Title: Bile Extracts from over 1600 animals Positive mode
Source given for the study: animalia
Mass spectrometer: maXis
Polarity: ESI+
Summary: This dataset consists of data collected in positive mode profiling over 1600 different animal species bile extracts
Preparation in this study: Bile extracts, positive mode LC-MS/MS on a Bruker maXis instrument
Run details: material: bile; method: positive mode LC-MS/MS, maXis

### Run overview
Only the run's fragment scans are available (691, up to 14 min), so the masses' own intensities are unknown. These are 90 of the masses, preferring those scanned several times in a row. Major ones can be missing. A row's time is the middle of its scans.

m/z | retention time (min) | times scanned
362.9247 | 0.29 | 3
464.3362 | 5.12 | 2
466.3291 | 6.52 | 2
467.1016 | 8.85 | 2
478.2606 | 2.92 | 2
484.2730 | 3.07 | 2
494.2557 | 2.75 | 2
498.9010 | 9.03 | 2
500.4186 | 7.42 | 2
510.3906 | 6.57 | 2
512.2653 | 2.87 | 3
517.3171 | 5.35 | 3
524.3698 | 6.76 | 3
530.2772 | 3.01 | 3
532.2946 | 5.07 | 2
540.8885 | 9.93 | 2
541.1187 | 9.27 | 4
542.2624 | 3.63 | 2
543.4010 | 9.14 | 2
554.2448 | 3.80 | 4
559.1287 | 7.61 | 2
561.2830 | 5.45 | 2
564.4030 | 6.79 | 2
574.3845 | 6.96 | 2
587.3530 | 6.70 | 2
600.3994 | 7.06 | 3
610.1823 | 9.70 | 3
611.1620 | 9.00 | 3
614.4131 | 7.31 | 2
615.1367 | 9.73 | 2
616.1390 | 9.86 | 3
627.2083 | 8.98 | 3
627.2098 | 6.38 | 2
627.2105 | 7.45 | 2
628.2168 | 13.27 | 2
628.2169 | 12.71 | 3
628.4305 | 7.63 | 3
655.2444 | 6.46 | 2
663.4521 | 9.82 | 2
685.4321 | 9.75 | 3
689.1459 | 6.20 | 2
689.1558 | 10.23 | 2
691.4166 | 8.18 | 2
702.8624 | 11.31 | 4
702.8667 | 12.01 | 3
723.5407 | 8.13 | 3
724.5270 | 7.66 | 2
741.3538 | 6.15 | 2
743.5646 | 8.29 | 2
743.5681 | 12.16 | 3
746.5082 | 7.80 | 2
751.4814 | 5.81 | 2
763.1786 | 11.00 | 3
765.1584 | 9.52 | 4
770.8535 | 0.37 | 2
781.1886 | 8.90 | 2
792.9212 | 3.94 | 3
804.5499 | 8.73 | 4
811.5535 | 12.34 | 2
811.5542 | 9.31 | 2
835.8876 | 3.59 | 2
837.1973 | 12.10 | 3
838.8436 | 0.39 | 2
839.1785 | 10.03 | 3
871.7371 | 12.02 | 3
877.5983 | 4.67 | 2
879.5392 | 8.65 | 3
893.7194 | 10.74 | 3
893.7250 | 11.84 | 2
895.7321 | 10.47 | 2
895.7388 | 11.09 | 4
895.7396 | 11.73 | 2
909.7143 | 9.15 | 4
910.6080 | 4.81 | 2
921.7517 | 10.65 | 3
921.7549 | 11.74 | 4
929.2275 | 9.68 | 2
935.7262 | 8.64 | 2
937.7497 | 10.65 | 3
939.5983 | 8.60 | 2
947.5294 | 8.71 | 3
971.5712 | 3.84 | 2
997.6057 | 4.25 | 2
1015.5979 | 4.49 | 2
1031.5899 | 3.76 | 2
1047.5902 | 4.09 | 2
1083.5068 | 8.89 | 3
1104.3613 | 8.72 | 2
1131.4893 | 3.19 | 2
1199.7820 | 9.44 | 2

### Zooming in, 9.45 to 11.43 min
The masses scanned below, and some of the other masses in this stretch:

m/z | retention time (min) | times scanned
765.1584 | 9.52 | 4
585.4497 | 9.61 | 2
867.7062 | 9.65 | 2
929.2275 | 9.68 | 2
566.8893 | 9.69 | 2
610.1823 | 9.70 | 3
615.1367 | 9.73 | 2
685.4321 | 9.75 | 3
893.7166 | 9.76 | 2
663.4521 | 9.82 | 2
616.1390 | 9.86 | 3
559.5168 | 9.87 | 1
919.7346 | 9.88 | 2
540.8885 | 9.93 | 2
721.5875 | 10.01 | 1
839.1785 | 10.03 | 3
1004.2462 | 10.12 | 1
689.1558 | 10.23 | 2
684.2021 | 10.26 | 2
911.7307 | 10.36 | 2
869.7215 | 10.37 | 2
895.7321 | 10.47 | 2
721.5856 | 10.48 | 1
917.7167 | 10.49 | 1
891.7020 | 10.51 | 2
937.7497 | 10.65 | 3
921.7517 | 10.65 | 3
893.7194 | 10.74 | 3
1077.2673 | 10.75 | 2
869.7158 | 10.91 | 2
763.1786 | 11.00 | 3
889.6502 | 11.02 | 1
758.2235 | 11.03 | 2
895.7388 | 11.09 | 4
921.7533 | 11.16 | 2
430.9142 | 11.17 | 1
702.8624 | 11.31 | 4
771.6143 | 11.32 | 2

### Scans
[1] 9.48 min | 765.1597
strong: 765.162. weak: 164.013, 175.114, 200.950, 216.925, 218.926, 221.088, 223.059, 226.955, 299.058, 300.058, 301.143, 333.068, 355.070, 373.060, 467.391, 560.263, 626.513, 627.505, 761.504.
Reads as siloxane background ion. A better scan would help confirm this.

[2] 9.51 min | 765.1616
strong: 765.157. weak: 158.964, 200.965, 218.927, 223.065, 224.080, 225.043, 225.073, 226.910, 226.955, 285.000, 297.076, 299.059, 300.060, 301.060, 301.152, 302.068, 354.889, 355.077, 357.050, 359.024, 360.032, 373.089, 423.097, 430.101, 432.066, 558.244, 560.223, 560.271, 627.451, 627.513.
Reads as siloxane background ion. A better scan would help confirm this.

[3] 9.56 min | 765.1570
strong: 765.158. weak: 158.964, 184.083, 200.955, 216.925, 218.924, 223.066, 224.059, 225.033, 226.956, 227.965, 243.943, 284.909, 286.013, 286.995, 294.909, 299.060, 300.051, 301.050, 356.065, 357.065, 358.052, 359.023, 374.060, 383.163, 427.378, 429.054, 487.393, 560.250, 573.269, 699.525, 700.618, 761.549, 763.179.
Reads as siloxane background ion. A better scan would help confirm this.

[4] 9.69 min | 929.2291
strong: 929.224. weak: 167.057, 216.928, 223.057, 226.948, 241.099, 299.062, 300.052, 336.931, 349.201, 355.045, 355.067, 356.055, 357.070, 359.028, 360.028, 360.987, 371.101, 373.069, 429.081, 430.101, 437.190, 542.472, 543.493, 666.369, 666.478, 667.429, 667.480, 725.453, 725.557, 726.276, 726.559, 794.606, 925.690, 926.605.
Reads as siloxane background ion. A better scan would help confirm this.

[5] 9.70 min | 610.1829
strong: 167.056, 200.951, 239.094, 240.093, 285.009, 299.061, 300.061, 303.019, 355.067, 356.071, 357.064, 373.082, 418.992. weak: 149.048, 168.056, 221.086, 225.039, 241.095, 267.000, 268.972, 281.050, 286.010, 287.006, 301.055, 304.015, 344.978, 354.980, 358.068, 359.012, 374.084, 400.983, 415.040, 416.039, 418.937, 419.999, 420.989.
Reads as siloxane background ion.

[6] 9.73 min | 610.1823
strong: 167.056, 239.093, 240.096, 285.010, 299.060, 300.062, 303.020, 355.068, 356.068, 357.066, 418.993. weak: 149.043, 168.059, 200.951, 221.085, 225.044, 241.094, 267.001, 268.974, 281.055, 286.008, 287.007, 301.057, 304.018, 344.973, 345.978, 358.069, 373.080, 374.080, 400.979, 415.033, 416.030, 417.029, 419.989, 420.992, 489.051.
Reads as siloxane background ion. A better scan would help confirm this.

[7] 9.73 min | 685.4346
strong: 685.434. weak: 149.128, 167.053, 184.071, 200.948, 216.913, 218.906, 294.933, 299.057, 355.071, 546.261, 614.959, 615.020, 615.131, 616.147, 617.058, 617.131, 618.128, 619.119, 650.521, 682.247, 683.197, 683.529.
The ion is C42H63NaO4P+. Another ion of the same compound would help confirm this.

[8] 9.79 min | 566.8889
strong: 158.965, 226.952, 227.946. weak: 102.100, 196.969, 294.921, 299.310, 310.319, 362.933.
Reads as salt cluster ion.

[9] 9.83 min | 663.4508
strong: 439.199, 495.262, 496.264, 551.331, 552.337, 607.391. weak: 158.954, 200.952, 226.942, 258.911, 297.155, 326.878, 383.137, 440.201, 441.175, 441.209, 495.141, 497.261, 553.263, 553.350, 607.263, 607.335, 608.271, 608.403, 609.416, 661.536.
Likely Tris(2,4-di-tert-butylphenyl)phosphate, CC(C)(C)c1ccc(OP(=O)(Oc2ccc(C(C)(C)C)cc2C(C)(C)C)Oc2ccc(C(C)(C)C)cc2C(C)(C)C)c(C(C)(C)C)c1 (C42H63O4P, [M+H]+). Likely class: Organic phosphoric acids and derivatives.
Chance of each structure for C42H63O4P [M+H]+:
- Tris(2,4-di-tert-butylphenyl)phosphate, CC(C)(C)c1ccc(OP(=O)(Oc2ccc(C(C)(C)C)cc2C(C)(C)C)Oc2ccc(C(C)(C)C)cc2C(C)(C)C)c(C(C)(C)C)c1 81%
- other 19%
Fragment ions:
- 607.391 C38H56O4P+ (loss of C4H8)
- 551.331 C34H48O4P+
- 495.262 C30H40O4P+
- 439.199 C26H32O4P+

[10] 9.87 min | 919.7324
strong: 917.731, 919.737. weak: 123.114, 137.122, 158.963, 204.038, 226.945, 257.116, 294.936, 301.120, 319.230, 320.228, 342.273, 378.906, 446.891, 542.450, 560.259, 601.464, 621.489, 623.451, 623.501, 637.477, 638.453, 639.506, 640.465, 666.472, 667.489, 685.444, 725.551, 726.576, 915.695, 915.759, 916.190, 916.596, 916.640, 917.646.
Best ion formula, uncertain: C57H100NaO7+. This spectrum alone may not be enough to confirm it.

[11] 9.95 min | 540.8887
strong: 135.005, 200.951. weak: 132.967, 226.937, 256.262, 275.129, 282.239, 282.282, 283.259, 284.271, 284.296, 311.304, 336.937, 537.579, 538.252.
Reads as inorganic or metal-containing ion.

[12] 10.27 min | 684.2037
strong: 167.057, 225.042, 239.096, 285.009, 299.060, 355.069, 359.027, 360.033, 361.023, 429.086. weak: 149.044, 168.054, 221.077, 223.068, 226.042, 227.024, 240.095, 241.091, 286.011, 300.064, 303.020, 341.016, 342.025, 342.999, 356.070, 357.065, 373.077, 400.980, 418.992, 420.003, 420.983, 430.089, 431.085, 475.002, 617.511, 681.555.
Reads as siloxane background ion.

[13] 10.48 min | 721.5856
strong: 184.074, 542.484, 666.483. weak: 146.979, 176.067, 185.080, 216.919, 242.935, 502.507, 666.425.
Tentatively the lipid PC O-31:1 (C39H78NO7P, [M+NH4]+).

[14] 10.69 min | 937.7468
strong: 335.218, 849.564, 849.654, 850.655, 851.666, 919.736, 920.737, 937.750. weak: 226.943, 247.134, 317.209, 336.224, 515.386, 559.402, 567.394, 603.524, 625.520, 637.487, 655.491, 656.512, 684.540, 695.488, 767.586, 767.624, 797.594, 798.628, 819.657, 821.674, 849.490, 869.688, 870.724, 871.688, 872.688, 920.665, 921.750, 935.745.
Losses from the precursor: H2O to 919.736, C5H8 to 869.688. No confident formula. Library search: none.

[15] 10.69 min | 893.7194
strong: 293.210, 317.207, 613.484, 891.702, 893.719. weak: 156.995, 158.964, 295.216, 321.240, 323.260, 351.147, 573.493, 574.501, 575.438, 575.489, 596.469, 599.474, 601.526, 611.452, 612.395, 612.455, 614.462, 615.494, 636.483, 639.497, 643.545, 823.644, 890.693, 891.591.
Best ion formula, uncertain: C55H98NaO7+. This spectrum alone may not be enough to confirm it.
Fragment ions:
- 893.719 precursor
- 823.644 C50H88NaO7+ (loss of C5H10)
- 601.526 C41H70NaO+
- 575.489 C33H67O7+
- 575.438 C37H60NaO3+
- 323.260 C20H35O3+
- 317.207 C18H30NaO3+

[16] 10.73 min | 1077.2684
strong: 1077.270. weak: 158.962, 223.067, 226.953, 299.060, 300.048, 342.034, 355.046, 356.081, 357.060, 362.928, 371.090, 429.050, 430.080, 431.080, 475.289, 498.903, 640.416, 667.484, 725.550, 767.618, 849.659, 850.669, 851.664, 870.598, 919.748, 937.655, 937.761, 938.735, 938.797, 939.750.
Reads as siloxane background ion. A better scan would help confirm this.

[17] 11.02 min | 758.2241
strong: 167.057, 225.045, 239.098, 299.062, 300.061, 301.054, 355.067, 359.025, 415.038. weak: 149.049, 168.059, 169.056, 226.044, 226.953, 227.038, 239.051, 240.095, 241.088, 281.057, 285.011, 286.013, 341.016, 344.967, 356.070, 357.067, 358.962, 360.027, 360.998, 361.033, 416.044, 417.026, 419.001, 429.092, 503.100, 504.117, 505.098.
Reads as siloxane background ion.

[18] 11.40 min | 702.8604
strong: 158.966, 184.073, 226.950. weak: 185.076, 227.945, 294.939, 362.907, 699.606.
Reads as salt cluster ion. A better scan would help confirm this.

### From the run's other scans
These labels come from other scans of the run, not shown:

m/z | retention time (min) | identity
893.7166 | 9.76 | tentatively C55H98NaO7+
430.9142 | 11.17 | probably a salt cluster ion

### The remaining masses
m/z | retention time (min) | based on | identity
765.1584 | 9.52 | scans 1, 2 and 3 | probably a siloxane background ion
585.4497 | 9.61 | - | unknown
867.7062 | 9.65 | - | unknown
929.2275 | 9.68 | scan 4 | probably a siloxane background ion
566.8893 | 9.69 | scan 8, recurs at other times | probably a salt cluster ion (perhaps background, or a peak's tail)
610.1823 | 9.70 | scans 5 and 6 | probably a siloxane background ion
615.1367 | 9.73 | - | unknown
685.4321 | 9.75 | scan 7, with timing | probably [M+Na]+ of the molecule that gives 663.4521 (likely Tris(2,4-di-tert-butylphenyl)phosphate), usually a lab contaminant
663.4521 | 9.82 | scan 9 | likely Tris(2,4-di-tert-butylphenyl)phosphate, C42H63O4P [M+H]+, usually a lab contaminant
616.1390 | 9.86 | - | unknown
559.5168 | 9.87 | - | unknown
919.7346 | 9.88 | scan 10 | tentatively C57H100NaO7+
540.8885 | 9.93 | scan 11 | probably an inorganic or metal-containing ion
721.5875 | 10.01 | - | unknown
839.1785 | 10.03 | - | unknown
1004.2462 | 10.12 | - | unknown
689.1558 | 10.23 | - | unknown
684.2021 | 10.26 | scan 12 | probably a siloxane background ion
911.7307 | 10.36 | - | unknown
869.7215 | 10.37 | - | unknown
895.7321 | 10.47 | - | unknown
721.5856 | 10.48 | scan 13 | tentatively PC O-31:1, C39H78NO7P [M+NH4]+
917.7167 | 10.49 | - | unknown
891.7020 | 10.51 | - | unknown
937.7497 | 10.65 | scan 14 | unknown
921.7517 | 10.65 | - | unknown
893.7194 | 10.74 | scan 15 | tentatively C55H98NaO7+
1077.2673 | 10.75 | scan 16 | probably a siloxane background ion
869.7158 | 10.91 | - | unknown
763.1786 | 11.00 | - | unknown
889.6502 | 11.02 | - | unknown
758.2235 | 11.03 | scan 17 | probably a siloxane background ion
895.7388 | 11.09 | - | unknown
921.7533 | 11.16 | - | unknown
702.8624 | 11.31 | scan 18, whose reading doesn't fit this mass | unknown
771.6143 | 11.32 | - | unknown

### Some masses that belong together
- At 9.82 min, 2 masses probably come from one molecule, likely Tris(2,4-di-tert-butylphenyl)phosphate (C42H63O4P), usually a lab contaminant: 663.4521 [M+H]+ and 685.4321 [M+Na]+.